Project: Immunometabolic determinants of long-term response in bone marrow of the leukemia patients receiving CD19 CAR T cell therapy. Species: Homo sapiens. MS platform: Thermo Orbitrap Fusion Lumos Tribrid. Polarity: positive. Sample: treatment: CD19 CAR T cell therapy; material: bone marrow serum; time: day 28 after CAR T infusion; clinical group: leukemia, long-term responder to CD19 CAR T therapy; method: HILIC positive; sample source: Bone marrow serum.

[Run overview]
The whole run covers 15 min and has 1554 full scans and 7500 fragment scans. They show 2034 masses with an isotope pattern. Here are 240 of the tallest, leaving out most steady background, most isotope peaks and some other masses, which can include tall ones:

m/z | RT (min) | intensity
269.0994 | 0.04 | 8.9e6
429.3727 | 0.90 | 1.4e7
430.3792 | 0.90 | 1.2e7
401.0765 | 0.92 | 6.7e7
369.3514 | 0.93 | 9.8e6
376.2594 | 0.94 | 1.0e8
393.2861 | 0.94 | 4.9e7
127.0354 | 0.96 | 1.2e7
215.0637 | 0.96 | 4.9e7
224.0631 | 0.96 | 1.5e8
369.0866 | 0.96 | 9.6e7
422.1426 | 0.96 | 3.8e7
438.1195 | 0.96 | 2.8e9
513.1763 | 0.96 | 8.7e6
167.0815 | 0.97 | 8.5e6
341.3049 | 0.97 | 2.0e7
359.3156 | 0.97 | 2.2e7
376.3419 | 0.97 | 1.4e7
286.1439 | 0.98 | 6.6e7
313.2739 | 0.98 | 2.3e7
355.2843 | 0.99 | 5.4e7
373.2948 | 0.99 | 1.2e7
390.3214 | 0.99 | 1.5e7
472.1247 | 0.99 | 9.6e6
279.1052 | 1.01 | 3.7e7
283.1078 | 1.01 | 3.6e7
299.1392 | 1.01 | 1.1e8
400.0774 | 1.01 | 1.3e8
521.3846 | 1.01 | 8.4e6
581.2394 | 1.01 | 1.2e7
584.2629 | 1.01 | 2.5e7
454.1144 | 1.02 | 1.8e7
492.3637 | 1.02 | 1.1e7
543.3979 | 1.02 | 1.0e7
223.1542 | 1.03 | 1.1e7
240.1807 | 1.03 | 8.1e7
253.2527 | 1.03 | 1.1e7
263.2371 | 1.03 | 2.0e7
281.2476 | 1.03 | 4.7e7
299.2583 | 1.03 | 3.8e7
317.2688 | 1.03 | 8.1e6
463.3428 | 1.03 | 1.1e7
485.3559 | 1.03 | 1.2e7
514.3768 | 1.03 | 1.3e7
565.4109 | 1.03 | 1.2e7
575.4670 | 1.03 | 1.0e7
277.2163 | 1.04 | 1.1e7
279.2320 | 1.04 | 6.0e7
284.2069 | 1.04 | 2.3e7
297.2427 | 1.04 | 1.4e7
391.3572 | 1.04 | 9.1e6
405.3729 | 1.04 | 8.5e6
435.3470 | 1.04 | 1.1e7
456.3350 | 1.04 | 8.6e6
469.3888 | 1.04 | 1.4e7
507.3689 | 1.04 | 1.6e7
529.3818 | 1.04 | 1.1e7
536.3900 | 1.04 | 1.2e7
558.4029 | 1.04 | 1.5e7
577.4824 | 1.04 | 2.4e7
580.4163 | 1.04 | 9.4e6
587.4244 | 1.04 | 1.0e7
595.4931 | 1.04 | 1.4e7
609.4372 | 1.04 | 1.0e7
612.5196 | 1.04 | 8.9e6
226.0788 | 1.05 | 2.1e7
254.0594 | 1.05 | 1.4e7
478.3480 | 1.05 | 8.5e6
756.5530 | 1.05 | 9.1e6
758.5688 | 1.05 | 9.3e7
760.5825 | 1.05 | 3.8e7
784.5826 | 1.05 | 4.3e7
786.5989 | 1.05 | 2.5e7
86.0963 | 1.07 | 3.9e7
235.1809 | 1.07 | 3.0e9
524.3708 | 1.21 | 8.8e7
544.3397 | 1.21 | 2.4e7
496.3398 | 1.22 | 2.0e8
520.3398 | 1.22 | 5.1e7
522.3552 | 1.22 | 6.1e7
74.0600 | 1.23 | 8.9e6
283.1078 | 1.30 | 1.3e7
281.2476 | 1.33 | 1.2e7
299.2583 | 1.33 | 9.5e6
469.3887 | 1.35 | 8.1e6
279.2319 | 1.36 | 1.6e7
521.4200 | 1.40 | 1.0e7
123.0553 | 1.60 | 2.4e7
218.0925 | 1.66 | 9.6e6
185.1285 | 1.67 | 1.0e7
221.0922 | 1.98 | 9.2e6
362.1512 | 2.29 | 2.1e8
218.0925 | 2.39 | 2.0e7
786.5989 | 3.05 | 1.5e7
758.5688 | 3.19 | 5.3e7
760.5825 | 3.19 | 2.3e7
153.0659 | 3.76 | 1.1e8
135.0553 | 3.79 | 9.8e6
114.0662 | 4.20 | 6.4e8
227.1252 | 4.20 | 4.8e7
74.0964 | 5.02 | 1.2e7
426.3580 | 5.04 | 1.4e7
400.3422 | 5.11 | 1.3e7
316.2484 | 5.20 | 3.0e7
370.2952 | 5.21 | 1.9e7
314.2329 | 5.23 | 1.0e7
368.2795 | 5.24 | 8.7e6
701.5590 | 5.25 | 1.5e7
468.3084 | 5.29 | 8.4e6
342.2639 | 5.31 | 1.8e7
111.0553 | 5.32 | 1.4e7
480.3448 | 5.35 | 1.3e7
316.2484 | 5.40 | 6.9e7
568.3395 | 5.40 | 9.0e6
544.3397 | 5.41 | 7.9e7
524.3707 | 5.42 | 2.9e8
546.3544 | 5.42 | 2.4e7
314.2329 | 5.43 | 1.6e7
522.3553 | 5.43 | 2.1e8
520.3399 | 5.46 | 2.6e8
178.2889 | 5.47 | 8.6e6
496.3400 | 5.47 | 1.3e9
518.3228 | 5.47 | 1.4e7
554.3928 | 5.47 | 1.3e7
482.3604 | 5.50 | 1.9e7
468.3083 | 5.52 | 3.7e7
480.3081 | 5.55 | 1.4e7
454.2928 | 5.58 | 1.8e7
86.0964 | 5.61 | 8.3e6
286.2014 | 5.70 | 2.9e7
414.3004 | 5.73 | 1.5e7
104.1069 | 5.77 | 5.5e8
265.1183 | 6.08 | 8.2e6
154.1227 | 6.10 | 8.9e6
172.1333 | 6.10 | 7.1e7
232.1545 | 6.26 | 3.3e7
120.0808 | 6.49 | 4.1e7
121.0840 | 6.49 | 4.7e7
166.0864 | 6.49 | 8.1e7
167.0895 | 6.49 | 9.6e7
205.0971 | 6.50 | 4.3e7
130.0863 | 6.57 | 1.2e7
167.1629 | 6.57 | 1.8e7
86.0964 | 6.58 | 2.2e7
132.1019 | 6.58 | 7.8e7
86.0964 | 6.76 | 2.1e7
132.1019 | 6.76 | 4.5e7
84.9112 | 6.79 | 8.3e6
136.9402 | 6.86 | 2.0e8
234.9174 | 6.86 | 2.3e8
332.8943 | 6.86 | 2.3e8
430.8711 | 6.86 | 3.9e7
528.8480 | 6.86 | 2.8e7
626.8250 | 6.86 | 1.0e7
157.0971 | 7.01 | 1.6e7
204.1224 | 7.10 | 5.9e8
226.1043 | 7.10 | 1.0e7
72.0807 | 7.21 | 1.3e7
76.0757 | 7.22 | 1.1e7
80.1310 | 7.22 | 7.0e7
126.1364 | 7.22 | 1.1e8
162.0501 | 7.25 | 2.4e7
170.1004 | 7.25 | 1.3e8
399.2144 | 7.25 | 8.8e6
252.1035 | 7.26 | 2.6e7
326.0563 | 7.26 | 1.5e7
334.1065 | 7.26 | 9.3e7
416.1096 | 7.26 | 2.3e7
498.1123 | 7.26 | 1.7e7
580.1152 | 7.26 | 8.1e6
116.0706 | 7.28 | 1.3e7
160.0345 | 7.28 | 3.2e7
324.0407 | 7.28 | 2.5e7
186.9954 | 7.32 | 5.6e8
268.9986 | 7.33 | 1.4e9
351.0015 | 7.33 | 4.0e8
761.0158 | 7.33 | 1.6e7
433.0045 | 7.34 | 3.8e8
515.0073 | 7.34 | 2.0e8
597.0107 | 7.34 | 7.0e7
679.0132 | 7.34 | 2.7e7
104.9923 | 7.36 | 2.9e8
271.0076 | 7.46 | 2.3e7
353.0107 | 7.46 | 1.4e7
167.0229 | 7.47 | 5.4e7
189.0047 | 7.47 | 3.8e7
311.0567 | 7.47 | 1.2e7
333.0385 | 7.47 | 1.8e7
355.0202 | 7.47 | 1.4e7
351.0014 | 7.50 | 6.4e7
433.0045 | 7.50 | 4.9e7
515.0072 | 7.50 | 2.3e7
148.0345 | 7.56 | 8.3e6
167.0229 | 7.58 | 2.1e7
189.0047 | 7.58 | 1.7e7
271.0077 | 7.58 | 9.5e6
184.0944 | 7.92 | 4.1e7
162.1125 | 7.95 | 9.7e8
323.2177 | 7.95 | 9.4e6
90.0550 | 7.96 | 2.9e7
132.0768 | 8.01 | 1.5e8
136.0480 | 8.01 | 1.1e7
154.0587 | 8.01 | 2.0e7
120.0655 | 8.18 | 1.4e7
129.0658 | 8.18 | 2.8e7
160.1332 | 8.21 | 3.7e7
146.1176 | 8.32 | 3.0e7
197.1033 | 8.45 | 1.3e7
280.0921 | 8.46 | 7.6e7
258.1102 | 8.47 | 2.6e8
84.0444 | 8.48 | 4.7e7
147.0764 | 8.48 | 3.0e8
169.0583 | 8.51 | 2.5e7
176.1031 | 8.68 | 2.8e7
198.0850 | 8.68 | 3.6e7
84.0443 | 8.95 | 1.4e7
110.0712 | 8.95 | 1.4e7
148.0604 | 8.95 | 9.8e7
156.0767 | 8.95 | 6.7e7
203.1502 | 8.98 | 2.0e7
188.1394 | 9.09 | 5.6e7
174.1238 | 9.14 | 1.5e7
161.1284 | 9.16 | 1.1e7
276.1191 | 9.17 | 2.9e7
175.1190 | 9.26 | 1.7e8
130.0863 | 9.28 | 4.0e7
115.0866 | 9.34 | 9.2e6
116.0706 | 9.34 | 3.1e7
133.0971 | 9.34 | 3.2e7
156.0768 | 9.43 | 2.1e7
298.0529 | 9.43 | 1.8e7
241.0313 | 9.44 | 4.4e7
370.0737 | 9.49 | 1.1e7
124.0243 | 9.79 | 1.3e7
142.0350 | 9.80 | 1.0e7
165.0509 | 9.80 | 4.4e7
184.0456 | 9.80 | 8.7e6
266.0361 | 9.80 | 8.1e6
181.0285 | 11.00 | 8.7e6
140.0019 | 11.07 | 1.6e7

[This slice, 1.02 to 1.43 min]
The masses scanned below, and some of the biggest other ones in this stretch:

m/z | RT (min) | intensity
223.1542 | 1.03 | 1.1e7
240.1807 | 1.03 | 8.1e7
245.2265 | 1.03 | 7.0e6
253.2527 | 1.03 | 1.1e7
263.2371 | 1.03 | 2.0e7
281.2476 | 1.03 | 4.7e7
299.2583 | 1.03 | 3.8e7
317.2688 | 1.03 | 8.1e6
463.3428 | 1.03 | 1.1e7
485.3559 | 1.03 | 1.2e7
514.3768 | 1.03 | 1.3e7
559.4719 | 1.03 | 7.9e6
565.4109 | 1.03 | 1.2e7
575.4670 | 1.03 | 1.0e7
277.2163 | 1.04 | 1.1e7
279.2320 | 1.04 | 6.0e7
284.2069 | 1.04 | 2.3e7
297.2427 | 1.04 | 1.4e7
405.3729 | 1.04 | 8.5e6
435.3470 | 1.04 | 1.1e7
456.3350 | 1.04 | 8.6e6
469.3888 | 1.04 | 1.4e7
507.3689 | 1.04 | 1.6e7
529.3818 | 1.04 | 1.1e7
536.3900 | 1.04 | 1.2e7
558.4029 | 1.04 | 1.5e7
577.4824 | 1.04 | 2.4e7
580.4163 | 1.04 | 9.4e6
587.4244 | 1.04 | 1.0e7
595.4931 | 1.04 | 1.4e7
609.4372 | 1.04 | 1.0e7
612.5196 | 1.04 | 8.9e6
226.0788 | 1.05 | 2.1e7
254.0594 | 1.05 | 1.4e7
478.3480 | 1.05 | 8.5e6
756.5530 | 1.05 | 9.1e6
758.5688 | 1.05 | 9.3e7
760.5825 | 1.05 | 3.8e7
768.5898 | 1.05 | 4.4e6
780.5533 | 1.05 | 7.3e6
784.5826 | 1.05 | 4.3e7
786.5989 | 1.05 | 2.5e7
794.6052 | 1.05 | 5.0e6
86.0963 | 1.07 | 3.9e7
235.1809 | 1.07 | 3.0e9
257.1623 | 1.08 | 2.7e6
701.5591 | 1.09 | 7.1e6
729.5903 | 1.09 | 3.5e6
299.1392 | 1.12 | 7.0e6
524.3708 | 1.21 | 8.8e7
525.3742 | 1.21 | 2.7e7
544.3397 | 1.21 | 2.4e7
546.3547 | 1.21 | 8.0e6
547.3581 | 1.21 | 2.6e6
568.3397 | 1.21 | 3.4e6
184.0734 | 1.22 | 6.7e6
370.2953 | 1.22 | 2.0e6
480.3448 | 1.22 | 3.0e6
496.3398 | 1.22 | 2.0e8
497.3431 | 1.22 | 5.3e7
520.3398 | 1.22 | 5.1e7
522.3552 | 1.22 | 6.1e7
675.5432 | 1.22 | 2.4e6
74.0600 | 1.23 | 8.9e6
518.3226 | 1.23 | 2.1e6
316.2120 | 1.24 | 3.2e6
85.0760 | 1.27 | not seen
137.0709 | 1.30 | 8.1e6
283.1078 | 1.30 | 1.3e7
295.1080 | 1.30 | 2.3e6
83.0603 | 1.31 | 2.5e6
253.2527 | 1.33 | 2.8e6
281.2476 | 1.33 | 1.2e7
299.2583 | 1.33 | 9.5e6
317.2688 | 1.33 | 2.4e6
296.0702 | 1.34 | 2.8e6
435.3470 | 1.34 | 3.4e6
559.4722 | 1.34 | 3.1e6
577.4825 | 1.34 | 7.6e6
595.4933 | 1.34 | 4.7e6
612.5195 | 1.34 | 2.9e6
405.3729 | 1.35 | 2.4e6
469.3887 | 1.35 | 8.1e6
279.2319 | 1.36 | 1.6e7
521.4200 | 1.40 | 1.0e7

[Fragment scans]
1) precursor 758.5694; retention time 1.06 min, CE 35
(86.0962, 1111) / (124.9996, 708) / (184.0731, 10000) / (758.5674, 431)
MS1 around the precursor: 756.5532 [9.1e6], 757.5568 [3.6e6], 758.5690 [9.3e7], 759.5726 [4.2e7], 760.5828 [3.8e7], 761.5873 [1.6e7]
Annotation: Level 3: PC 34:2 | C42H80NO8P | [M+H]+.
Peak assignments:
- 86.0962 = C5H12N+
- 124.9996 = C2H6O4P+
- 184.0731 = C5H15NO4P+
- 758.5674 = C42H81NO8P+ precursor

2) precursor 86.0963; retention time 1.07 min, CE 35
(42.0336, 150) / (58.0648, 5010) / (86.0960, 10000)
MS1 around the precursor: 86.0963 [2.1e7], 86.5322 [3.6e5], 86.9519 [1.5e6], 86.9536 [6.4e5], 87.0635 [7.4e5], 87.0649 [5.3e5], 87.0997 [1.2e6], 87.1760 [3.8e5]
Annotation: Elutes with scan 1, whose fragments include this mass, so it may be a piece broken off in the ion source. Going by this scan only: Ion formula C5H12N+; adduct and structure open. Possibly formed in the source. (p = 0.99).
Peak assignments:
- 58.0648 = C3H8N+
- 86.0960 = C5H12N+ precursor

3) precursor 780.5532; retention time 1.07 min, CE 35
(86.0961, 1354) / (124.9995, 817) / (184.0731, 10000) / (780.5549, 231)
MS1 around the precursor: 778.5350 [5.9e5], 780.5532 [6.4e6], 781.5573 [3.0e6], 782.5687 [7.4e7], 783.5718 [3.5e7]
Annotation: Elutes with scan 1, and together they fit one molecule, C42H80NO8P, as [M+H]+ there and [M+Na]+ here. So this ion is probably C42H80NNaO8P+.
Peak assignments:
- 86.0961 = C5H12N+
- 780.5549 = C42H80NNaO8P+ precursor

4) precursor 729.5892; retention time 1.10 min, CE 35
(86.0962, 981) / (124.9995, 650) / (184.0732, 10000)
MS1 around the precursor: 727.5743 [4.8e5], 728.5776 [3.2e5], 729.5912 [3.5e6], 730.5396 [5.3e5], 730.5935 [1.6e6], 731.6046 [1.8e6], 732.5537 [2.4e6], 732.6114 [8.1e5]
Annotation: Likely formula C41H81N2O6P ([M+H]+, ion C41H82N2O6P+). (p = 0.96).
Peak assignments:
- 86.0962 = C5H12N+
- 124.9995 = C2H6O4P+
- 184.0732 = C5H15NO4P+

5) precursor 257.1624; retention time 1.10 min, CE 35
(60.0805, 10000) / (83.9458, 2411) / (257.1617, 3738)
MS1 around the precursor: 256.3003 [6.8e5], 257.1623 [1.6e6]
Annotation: Likely formula C14H22N2O ([M+Na]+, ion C14H22N2NaO+). This ion alone may not settle the call. (p = 0.92).
Peak assignments:
- 60.0805 = C3H10N+
- 257.1617 = C14H22N2NaO+ precursor

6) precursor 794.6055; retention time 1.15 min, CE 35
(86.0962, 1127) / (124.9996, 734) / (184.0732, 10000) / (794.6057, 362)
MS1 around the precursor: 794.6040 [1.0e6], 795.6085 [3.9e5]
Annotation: ether phosphatidylcholine; PC O-38:5; C46H84NO7P; [M+H]+.
Peak assignments:
- 86.0962 = C5H12N+
- 124.9996 = C2H6O4P+
- 184.0732 = C5H15NO4P+
- 794.6057 = C46H85NO7P+ precursor

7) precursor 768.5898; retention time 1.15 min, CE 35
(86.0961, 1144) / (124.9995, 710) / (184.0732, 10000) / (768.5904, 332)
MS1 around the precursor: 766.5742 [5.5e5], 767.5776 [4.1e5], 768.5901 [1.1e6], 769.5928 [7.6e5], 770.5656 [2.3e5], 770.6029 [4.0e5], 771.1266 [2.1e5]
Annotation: [M+H]+ of PC O-36:4, C44H82NO7P (rule-based lipid annotation).
Peak assignments:
- 86.0961 = C5H12N+
- 124.9995 = C2H6O4P+
- 184.0732 = C5H15NO4P+
- 768.5904 = C44H83NO7P+ precursor

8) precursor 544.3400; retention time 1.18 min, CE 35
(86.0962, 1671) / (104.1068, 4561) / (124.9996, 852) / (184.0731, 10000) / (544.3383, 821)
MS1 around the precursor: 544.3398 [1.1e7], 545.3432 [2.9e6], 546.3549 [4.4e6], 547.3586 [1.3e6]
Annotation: A weak lead: LPC 20:4, C28H50NO7P, [M+H]+. (p = 0.54).
Peak assignments:
- 86.0962 = C5H12N+
- 104.1068 = C5H14NO+
- 124.9996 = C2H6O4P+
- 184.0731 = C5H15NO4P+
- 544.3383 = C28H51NO7P+ precursor

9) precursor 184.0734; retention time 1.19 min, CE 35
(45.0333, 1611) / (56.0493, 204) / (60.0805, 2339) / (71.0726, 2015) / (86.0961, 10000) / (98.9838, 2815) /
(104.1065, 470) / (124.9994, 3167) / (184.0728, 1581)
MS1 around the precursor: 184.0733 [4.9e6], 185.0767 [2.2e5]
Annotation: Elutes with scan 8, which has this ion among its fragments, so it may be a piece formed before the scan. Going by this scan only: Ion formula C5H15NO4P+; adduct and structure open. Possibly formed in the source. (p = 1.00).
Peak assignments:
- 45.0333 = C2H5O+
- 60.0805 = C3H10N+
- 86.0961 = C5H12N+
- 98.9838 = H4O4P+
- 104.1065 = C5H14NO+
- 124.9994 = C2H6O4P+
- 184.0728 = C5H15NO4P+ precursor

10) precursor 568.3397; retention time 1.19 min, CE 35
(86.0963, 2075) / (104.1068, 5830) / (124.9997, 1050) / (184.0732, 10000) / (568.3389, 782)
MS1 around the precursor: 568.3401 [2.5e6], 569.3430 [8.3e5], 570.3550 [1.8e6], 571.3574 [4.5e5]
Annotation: Likely formula C30H50NO7P ([M+H]+, ion C30H51NO7P+). (p = 0.86). Likely class: Glycerophospholipids.
Peak assignments:
- 86.0963 = C5H12N+
- 104.1068 = C5H14NO+
- 124.9997 = C2H6O4P+
- 184.0732 = C5H15NO4P+
- 568.3389 = C30H51NO7P+ precursor

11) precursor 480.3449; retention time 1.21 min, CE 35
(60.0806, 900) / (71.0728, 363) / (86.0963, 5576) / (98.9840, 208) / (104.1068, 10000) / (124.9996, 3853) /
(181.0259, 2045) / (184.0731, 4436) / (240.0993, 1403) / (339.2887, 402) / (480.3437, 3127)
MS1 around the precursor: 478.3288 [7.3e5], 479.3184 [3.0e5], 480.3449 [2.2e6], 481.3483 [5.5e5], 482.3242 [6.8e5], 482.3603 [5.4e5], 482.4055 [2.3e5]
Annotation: Likely formula C24H50NO6P ([M+H]+, ion C24H51NO6P+). (p = 0.95). Likely class: Glycerophospholipids.
Peak assignments:
- 60.0806 = C3H10N+
- 86.0963 = C5H12N+
- 104.1068 = C5H14NO+
- 124.9996 = C2H6O4P+
- 181.0259 = C5H10O5P+
- 184.0731 = C5H15NO4P+
- 240.0993 = C8H19NO5P+
- 339.2887 = C21H39O3+
- 480.3437 = C24H51NO6P+ precursor

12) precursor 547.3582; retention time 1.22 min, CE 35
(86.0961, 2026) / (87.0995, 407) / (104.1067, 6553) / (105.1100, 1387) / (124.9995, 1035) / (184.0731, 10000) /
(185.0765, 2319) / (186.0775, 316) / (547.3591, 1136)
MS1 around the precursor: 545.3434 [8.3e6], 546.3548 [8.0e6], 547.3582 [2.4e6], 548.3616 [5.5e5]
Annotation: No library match. No formula scored well. Fragments with one fitting formula: 104.1067 C5H14NO+, 86.0961 C5H12N+. Possible markers: 104.1067 (choline).

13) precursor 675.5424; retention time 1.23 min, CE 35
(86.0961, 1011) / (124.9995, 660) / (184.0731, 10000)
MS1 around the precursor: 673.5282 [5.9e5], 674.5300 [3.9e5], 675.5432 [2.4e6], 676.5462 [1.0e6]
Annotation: Likely formula C37H75N2O6P ([M+H]+, ion C37H76N2O6P+). (p = 0.96).
Peak assignments:
- 86.0961 = C5H12N+
- 124.9995 = C2H6O4P+
- 184.0731 = C5H15NO4P+

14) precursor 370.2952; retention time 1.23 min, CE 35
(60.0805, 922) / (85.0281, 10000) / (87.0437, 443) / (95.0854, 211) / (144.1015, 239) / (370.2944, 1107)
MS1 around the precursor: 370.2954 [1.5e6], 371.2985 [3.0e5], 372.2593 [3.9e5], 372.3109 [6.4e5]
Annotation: Fragments are those of a acylcarnitine. Mass fits CAR 14:1, C21H39NO4, as [M+H]+. The chain is known only by its carbons and double bonds.
Peak assignments:
- 60.0805 = C3H10N+
- 85.0281 = C4H5O2+
- 87.0437 = C4H7O2+
- 370.2944 = C21H40NO4+ precursor

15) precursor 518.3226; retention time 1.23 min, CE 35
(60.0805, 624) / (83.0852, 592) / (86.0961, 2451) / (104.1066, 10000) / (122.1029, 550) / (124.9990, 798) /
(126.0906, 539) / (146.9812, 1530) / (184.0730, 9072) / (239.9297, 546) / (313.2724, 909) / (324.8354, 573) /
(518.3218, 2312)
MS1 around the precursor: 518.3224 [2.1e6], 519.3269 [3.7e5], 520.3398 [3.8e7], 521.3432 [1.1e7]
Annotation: Ion formula C24H50NNaO7P+; adduct and structure open. This ion alone may not settle the call. (p = 0.98).
Peak assignments:
- 60.0805 = C3H10N+
- 83.0852 = C6H11+
- 86.0961 = C5H12N+
- 104.1066 = C5H14NO+
- 126.0906 = C7H12NO+
- 146.9812 = C2H5NaO4P+
- 313.2724 = C19H37O3+
- 518.3218 = C24H50NNaO7P+ precursor

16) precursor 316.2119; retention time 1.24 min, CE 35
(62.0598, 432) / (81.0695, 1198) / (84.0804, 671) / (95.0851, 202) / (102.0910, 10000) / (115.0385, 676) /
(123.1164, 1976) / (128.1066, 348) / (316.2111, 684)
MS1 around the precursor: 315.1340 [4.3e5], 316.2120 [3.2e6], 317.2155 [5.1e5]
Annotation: Likely formula C16H29NO5 ([M+H]+, ion C16H30NO5+). (p = 0.90). Likely class: Fatty Acyls.
Candidates for C16H29NO5 [M+H]+, with the chance of each:
- COC(=O)CCC(=O)OCCN1C(C)(C)CC(O)CC1(C)C (6%)
- CC1(C)CC(OC(=O)CCCC(=O)O)CC(C)(C)N1CCO (in silico) (3%)
- COC(=O)CCC(=O)OC1CC(C)(C)N(CCO)C(C)(C)C1 (in silico) (3%)
- something else (88%)
Peak assignments:
- 62.0598 = C2H8NO+
- 81.0695 = C6H9+
- 84.0804 = C5H10N+
- 102.0910 = C5H12NO+
- 115.0385 = C5H7O3+
- 123.1164 = C9H15+
- 316.2111 = C16H30NO5+ precursor

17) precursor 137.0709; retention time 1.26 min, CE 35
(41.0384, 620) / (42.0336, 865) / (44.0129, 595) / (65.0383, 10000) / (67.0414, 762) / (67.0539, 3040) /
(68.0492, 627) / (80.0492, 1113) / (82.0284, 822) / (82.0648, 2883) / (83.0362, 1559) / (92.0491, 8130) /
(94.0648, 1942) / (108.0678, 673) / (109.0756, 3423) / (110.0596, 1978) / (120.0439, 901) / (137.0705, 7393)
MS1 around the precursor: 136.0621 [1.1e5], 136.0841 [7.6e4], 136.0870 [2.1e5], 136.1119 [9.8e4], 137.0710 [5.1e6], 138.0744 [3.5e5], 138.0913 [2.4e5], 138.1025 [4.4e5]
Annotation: Ion formula C7H9N2O+; adduct and structure open. (p = 1.00).
Peak assignments:
- 41.0384 = C3H5+
- 42.0336 = C2H4N+
- 44.0129 = CH2NO+
- 65.0383 = C5H5+
- 67.0539 = C5H7+
- 68.0492 = C4H6N+
- 80.0492 = C5H6N+
- 82.0284 = C4H4NO+
- 82.0648 = C5H8N+
- 92.0491 = C6H6N+
- 94.0648 = C6H8N+
- 109.0756 = C6H9N2+
- 110.0596 = C6H8NO+
- 120.0439 = C7H6NO+
- 137.0705 = C7H9N2O+ precursor

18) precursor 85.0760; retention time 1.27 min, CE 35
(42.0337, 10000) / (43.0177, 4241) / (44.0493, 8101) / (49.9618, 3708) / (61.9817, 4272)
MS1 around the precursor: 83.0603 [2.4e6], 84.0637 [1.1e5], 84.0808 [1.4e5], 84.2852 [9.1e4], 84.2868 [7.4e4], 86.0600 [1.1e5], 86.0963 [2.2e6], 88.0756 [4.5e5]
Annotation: Ion formula C4H9N2+; adduct and structure open. (p = 0.97).
Peak assignments:
- 42.0337 = C2H4N+
- 44.0493 = C2H6N+

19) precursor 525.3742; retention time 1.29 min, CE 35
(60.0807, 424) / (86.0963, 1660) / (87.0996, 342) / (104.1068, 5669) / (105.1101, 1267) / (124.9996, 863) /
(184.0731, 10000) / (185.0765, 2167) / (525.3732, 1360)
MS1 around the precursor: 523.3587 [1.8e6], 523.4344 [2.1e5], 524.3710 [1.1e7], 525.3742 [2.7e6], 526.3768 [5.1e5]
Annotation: Ion formula C26H55NO7P+; adduct and structure open. (p = 0.98) Likely class: Glycerophospholipids. The selected precursor is its M+1 isotope peak.

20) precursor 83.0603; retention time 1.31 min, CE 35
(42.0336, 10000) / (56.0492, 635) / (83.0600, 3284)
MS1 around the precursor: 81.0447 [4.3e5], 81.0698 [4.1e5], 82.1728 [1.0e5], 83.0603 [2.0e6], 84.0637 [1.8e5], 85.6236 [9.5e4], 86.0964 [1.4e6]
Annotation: Ion formula C4H7N2+; adduct and structure open. (p = 0.99).
Peak assignments:
- 42.0336 = C2H4N+
- 56.0492 = C3H6N+
- 83.0600 = C4H7N2+ precursor

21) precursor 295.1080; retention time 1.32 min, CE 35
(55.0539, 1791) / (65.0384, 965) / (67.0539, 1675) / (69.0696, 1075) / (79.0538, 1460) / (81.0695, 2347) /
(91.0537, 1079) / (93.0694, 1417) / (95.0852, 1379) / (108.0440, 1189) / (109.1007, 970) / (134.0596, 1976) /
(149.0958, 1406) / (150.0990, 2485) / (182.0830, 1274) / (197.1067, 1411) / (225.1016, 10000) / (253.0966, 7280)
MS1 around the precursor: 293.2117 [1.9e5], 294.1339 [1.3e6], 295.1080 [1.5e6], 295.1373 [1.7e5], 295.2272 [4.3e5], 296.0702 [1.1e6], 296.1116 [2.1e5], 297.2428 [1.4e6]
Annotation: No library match. Tentative formulas, best first: C17H15N2O3+, score 0.87. Top candidate: [M+H]+ of C17H14N2O3. Assuming C17H15N2O3+: fragments: 253.0966 C15H13N2O2+, 225.1016 C14H13N2O+, 197.1067 C13H13N2+, 134.0596 C8H8NO+, 108.0440 C6H6NO+, 93.0694 C7H9+, 91.0537 C7H7+, 81.0695 C6H9+, 79.0538 C6H7+, 69.0696 C5H9+, 67.0539 C5H7+, 65.0384 C5H5+, 55.0539 C4H7+. Losses from the precursor: C2H2O to 253.0966.

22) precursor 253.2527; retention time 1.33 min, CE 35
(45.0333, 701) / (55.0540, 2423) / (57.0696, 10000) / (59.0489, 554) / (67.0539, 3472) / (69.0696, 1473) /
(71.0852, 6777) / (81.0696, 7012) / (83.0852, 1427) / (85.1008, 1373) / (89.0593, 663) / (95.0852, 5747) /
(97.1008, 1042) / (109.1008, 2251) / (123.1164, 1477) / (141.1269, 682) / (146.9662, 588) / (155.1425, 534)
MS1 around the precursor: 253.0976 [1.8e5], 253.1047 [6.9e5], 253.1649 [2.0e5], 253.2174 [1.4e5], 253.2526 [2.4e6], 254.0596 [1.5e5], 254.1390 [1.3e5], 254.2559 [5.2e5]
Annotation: Ion formula C17H33O+; adduct and structure open. (p = 1.00). Likely class: Fatty Acyls.
Peak assignments:
- 45.0333 = C2H5O+
- 55.0540 = C4H7+
- 57.0696 = C4H9+
- 59.0489 = C3H7O+
- 67.0539 = C5H7+
- 69.0696 = C5H9+
- 71.0852 = C5H11+
- 81.0696 = C6H9+
- 83.0852 = C6H11+
- 85.1008 = C6H13+
- 95.0852 = C7H11+
- 97.1008 = C7H13+
- 109.1008 = C8H13+
- 123.1164 = C9H15+
- 141.1269 = C9H17O+
- 155.1425 = C10H19O+

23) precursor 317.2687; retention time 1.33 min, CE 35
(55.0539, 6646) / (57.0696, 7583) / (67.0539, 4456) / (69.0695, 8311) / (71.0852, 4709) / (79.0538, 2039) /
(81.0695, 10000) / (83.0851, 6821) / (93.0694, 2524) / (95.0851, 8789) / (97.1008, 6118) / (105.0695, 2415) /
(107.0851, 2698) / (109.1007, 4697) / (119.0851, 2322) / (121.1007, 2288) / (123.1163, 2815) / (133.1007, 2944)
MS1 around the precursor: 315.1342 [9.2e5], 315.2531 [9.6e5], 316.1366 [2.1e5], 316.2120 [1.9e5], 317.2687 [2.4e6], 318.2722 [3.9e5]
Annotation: C18H36O4, [M+H]+: 9,10-Dihydroxystearic acid or an isomer (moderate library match). CCCCCCCCC(O)C(O)CCCCCCCC(=O)O Branching and double-bond position are not determined by this spectrum. (Fatty Acyls).
Peak assignments:
- 55.0539 = C4H7+
- 57.0696 = C4H9+
- 67.0539 = C5H7+
- 69.0695 = C5H9+
- 71.0852 = C5H11+
- 81.0695 = C6H9+
- 83.0851 = C6H11+
- 95.0851 = C7H11+
- 97.1008 = C7H13+
- 109.1007 = C8H13+

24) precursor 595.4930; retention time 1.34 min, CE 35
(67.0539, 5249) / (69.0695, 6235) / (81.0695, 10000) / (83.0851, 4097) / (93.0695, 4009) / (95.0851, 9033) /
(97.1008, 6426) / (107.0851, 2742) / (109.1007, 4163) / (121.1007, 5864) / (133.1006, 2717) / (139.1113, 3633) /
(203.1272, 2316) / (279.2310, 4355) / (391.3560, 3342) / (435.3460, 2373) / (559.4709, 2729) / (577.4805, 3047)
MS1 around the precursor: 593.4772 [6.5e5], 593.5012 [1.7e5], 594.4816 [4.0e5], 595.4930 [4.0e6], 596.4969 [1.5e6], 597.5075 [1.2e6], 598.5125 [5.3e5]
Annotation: Likely formula C36H66O6 ([M+H]+, ion C36H67O6+). A better scan would help confirm this. (p = 0.75).
Peak assignments:
- 67.0539 = C5H7+
- 69.0695 = C5H9+
- 81.0695 = C6H9+
- 83.0851 = C6H11+
- 93.0695 = C7H9+
- 95.0851 = C7H11+
- 97.1008 = C7H13+
- 107.0851 = C8H11+
- 109.1007 = C8H13+
- 121.1007 = C9H13+
- 133.1006 = C10H13+
- 139.1113 = C9H15O+
- 203.1272 = C10H19O4+
- 279.2310 = C18H31O2+
- 391.3560 = C26H47O2+
- 435.3460 = C27H47O4+
- 559.4709 = C36H63O4+
- 577.4805 = C36H65O5+

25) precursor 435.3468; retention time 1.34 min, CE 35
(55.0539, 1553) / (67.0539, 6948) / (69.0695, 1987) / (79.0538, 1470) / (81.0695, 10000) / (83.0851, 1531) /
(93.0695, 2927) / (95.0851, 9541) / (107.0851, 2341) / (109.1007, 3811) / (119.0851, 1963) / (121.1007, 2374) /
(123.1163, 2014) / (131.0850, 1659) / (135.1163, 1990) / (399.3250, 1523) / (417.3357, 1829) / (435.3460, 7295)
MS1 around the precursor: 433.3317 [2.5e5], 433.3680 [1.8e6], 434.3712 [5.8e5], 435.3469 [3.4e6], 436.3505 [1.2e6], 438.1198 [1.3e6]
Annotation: Comes out with scan 24, whose fragments include this mass, so it may be a piece formed before the scan. Going by this scan only: Ion formula C27H47O4+; adduct and structure open. (p = 0.97).
Peak assignments:
- 55.0539 = C4H7+
- 67.0539 = C5H7+
- 69.0695 = C5H9+
- 79.0538 = C6H7+
- 81.0695 = C6H9+
- 83.0851 = C6H11+
- 93.0695 = C7H9+
- 95.0851 = C7H11+
- 107.0851 = C8H11+
- 109.1007 = C8H13+
- 119.0851 = C9H11+
- 121.1007 = C9H13+
- 123.1163 = C9H15+
- 131.0850 = C10H11+
- 135.1163 = C10H15+
- 399.3250 = C27H43O2+
- 417.3357 = C27H45O3+
- 435.3460 = C27H47O4+ precursor

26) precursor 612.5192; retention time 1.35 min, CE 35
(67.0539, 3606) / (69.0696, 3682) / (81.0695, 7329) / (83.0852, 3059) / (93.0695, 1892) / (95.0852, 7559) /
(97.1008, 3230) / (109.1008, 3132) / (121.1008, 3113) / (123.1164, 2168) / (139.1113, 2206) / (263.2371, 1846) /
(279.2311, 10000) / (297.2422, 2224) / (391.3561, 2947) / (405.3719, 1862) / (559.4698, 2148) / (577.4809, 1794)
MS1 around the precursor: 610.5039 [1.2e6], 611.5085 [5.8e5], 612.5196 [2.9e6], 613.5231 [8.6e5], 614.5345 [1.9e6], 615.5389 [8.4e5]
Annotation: Appears at about the same time as scan 24, and together they fit one molecule, C36H66O6, as [M+H]+ there and [M+NH4]+ here. Probably FA 36:3;O4, C36H66O6, as [M+NH4]+. (p = 0.81).
Peak assignments:
- 67.0539 = C5H7+
- 69.0696 = C5H9+
- 81.0695 = C6H9+
- 83.0852 = C6H11+
- 93.0695 = C7H9+
- 95.0852 = C7H11+
- 97.1008 = C7H13+
- 109.1008 = C8H13+
- 121.1008 = C9H13+
- 123.1164 = C9H15+
- 139.1113 = C9H15O+
- 279.2311 = C18H31O2+
- 297.2422 = C18H33O3+
- 391.3561 = C26H47O2+
- 405.3719 = C27H49O2+
- 559.4698 = C36H63O4+
- 577.4809 = C36H65O5+

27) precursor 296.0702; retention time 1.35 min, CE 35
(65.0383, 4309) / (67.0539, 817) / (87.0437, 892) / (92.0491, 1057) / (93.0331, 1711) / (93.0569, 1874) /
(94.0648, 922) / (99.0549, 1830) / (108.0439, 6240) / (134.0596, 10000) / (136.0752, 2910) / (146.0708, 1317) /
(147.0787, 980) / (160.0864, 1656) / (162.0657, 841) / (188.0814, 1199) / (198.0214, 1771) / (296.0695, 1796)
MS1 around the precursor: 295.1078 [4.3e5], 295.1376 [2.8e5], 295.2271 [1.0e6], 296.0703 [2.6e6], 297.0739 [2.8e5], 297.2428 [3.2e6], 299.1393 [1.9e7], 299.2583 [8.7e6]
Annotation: [M+H]+, C12H13N3O4S, O=C(C)Nc1ccc(S(=O)(=O)Nc2cc(C)on2)cc1, Acetyl-sulfamethoxazole [level 2] No standard was run, so an isomer is possible. Belongs to Benzenoids > Benzene and substituted derivatives.
Peak assignments:
- 65.0383 = C5H5+
- 92.0491 = C6H6N+
- 93.0331 = C6H5O+
- 93.0569 = C6H7N+•
- 94.0648 = C6H8N+
- 99.0549 = C4H7N2O+
- 108.0439 = C6H6NO+
- 134.0596 = C8H8NO+
- 136.0752 = C8H10NO+
- 146.0708 = C8H8N3+
- 160.0864 = C9H10N3+
- 162.0657 = C8H8N3O+
- 188.0814 = C10H10N3O+
- 198.0214 = C8H8NO3S+
- 296.0695 = C12H14N3O4S+ precursor

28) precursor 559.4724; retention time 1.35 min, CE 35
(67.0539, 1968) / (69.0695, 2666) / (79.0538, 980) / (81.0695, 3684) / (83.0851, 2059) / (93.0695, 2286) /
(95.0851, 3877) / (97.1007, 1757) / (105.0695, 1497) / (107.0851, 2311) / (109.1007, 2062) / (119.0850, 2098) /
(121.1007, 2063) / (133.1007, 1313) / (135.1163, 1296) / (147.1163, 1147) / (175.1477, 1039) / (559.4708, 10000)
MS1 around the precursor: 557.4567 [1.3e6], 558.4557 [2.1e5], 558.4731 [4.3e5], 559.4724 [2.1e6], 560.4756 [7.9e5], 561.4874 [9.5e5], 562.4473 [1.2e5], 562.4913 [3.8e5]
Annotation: Appears at about the same time as scan 26, and the two masses fit one molecule, C36H66O6, as [M+NH4]+ there and [M+H-2H2O]+ here. That would make the ion C36H63O4+.
Peak assignments:
- 67.0539 = C5H7+
- 69.0695 = C5H9+
- 79.0538 = C6H7+
- 81.0695 = C6H9+
- 83.0851 = C6H11+
- 93.0695 = C7H9+
- 95.0851 = C7H11+
- 97.1007 = C7H13+
- 105.0695 = C8H9+
- 107.0851 = C8H11+
- 109.1007 = C8H13+
- 119.0850 = C9H11+
- 121.1007 = C9H13+
- 133.1007 = C10H13+
- 135.1163 = C10H15+
- 147.1163 = C11H15+
- 175.1477 = C13H19+
- 559.4708 = C36H63O4+ precursor

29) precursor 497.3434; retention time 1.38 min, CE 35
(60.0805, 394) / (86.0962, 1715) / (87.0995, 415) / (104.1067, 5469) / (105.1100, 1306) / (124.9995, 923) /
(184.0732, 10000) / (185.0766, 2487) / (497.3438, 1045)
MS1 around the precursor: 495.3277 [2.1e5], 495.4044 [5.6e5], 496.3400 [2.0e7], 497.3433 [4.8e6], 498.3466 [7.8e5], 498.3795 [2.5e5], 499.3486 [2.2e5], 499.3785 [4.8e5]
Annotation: Ion formula C24H51NO7P+; adduct and structure open. (p = 0.98) Likely class: Glycerophospholipids. The selected precursor is its M+1 isotope peak.

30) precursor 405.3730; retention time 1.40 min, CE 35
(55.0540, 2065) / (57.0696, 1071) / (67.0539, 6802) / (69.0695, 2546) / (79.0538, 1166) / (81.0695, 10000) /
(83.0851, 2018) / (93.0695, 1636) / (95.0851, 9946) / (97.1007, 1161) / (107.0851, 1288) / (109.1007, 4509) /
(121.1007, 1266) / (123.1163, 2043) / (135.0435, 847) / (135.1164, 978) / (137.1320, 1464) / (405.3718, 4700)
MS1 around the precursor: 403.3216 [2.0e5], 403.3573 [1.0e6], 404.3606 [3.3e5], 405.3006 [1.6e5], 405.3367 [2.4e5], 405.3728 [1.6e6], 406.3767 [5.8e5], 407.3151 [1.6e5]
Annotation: Comes out with scan 26, whose fragments include this mass, so it may be a piece formed before the scan. From this scan alone: Ion formula C27H49O2+; adduct and structure open. (p = 0.92). Likely class: Fatty Acyls.
Peak assignments:
- 55.0540 = C4H7+
- 57.0696 = C4H9+
- 67.0539 = C5H7+
- 69.0695 = C5H9+
- 79.0538 = C6H7+
- 81.0695 = C6H9+
- 83.0851 = C6H11+
- 93.0695 = C7H9+
- 95.0851 = C7H11+
- 97.1007 = C7H13+
- 107.0851 = C8H11+
- 109.1007 = C8H13+
- 121.1007 = C9H13+
- 123.1163 = C9H15+
- 135.1164 = C10H15+
- 137.1320 = C10H17+
- 405.3718 = C27H49O2+ precursor

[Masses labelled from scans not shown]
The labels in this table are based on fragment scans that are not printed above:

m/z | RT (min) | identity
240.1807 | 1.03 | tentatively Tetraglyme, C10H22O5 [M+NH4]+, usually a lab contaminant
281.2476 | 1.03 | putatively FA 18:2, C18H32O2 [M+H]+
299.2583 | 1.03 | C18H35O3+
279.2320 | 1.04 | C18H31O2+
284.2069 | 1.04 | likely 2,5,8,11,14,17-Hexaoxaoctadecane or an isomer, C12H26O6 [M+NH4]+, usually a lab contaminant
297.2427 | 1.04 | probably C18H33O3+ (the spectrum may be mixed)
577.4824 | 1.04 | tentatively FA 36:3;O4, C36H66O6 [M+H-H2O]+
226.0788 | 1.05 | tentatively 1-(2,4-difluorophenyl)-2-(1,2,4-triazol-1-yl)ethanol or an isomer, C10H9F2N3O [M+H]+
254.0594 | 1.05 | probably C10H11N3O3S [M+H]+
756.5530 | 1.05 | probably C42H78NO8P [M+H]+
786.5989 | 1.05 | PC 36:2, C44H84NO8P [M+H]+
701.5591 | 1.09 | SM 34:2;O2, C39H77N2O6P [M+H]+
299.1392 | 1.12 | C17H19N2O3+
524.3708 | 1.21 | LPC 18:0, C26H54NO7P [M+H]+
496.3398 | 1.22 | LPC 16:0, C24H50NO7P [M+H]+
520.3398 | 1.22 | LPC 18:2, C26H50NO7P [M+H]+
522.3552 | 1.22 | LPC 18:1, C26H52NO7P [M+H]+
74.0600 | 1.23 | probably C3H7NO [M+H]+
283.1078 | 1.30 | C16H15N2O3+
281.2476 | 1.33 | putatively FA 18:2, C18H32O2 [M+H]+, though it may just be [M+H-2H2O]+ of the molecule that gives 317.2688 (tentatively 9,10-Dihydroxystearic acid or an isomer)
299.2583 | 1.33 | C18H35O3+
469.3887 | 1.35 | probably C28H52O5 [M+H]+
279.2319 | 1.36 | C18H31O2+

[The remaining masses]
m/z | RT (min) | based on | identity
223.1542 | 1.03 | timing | probably [M+H]+ of the molecule that gives 240.1807 (tentatively Tetraglyme), usually a lab contaminant
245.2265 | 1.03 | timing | probably [M+H-2H2O]+ of the molecule that gives 281.2476 (putatively FA 18:2)
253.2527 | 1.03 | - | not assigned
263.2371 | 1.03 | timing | probably [M+H-H2O]+ of the molecule that gives 281.2476 (putatively FA 18:2)
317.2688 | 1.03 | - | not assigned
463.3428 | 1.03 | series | likely a PEG-type polymer or detergent, one of a series 44.026 Da apart in neutral mass
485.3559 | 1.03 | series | likely a PEG-type polymer or detergent, one of a series 44.026 Da apart in neutral mass
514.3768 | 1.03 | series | likely a PEG-type polymer or detergent, one of a series 44.026 Da apart in neutral mass
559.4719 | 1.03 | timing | probably [M+H-2H2O]+ of the molecule that gives 577.4824 (tentatively FA 36:3;O4)
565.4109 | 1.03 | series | likely a PEG-type polymer or detergent, one of a series 44.026 Da apart in neutral mass
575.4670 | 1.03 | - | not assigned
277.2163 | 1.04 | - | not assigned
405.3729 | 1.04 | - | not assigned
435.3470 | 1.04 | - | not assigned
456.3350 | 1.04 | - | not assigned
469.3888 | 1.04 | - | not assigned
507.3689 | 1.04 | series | likely a PEG-type polymer or detergent, one of a series 44.026 Da apart in neutral mass
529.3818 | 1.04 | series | likely a PEG-type polymer or detergent, one of a series 44.026 Da apart in neutral mass
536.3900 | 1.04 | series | likely a PEG-type polymer or detergent, one of a series 44.026 Da apart in neutral mass
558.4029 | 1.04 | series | likely a PEG-type polymer or detergent, one of a series 44.026 Da apart in neutral mass
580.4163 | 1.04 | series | likely a PEG-type polymer or detergent, one of a series 44.026 Da apart in neutral mass
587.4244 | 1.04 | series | likely a PEG-type polymer or detergent, one of a series 44.026 Da apart in neutral mass
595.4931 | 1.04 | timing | probably [M+H]+ of the molecule that gives 577.4824 (tentatively FA 36:3;O4)
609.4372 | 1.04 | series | likely a PEG-type polymer or detergent, one of a series 44.026 Da apart in neutral mass
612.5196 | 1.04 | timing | probably [M+NH4]+ of the molecule that gives 577.4824 (tentatively FA 36:3;O4)
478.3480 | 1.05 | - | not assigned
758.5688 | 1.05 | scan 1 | PC 34:2, C42H80NO8P [M+H]+
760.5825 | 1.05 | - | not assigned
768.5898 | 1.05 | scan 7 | PC O-36:4, C44H82NO7P [M+H]+
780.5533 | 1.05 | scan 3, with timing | probably [M+Na]+ of the molecule that gives 758.5688 (PC 34:2)
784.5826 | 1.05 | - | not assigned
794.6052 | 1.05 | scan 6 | PC O-38:5, C46H84NO7P [M+H]+
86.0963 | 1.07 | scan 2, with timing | C5H12N+, probably an in-source fragment of the molecule that gives 758.5688 (PC 34:2)
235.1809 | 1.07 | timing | probably [M+H]+ of the molecule that gives 257.1623 (C14H22N2O)
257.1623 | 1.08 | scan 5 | probably C14H22N2O [M+Na]+
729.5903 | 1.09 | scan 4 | probably C41H81N2O6P [M+H]+
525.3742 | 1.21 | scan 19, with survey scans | probably an isotope peak of 524.3708
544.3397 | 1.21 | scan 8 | tentatively LPC 20:4, C28H50NO7P [M+H]+
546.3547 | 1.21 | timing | probably [M+Na]+ of the molecule that gives 524.3708 (LPC 18:0)
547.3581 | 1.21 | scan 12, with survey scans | probably an isotope peak of 546.3547
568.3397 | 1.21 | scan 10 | probably C30H50NO7P [M+H]+
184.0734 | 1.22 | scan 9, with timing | C5H15NO4P+, probably an in-source fragment of the molecule that gives 544.3397 (tentatively LPC 20:4)
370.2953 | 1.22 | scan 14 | CAR 14:1, C21H39NO4 [M+H]+
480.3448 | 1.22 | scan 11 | probably C24H50NO6P [M+H]+
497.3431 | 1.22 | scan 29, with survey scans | probably an isotope peak of 496.3398
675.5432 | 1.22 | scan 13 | probably C37H75N2O6P [M+H]+
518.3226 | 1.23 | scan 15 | probably C24H50NNaO7P+
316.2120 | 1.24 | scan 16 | probably C16H29NO5 [M+H]+
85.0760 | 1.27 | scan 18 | C4H9N2+ (not in the survey scan, so doubtful)
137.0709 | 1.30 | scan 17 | C7H9N2O+
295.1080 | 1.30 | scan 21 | not assigned
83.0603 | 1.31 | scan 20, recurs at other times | C4H7N2+ (perhaps background, or a peak's tail)
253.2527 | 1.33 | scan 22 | C17H33O+
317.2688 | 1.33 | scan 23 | tentatively 9,10-Dihydroxystearic acid or an isomer, C18H36O4 [M+H]+
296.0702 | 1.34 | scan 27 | putatively Acetyl-sulfamethoxazole, C12H13N3O4S [M+H]+
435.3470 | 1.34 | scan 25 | C27H47O4+
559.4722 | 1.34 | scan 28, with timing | probably [M+H-2H2O]+ of the molecule that gives 612.5195 (likely FA 36:3;O4)
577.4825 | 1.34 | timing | probably [M+H-H2O]+ of the molecule that gives 612.5195 (likely FA 36:3;O4)
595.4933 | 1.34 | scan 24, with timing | probably [M+H]+ of the molecule that gives 612.5195 (likely FA 36:3;O4)
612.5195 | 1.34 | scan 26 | likely FA 36:3;O4, C36H66O6 [M+NH4]+
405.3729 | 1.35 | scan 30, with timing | C27H49O2+, probably an in-source fragment of the molecule that gives 612.5195 (likely FA 36:3;O4)
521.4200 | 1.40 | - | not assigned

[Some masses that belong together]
- At 1.03 min, 3 masses probably come from one molecule, putatively FA 18:2 (C18H32O2): 281.2476 [M+H]+, 263.2371 [M+H-H2O]+ and 245.2265 [M+H-2H2O]+.
- At 1.03 min, 2 masses probably come from one molecule, tentatively Tetraglyme (C10H22O5), usually a lab contaminant: 240.1807 [M+NH4]+ and 223.1542 [M+H]+.
- At 1.04 min, 4 masses probably come from one molecule, tentatively FA 36:3;O4 (C36H66O6): 577.4824 [M+H-H2O]+, 595.4931 [M+H]+, 612.5196 [M+NH4]+ and 559.4719 [M+H-2H2O]+.
- At 1.05 min, 3 masses probably come from one molecule, PC 34:2 (C42H80NO8P): 758.5688 [M+H]+, 780.5533 [M+Na]+ and 86.0963 fragment.
- At 1.08 min, 2 masses probably come from one molecule, C14H22N2O: 257.1623 [M+Na]+ and 235.1809 [M+H]+.
- At 1.21 min, 2 masses probably come from one molecule, LPC 18:0 (C26H54NO7P): 524.3708 [M+H]+ and 546.3547 [M+Na]+.
- At 1.21 min, 2 masses probably come from one molecule, tentatively LPC 20:4 (C28H50NO7P): 544.3397 [M+H]+ and 184.0734 fragment.
- At 1.34 min, 5 masses probably come from one molecule, likely FA 36:3;O4 (C36H66O6): 612.5195 [M+NH4]+, 595.4933 [M+H]+, 577.4825 [M+H-H2O]+, 559.4722 [M+H-2H2O]+ and 405.3729 fragment.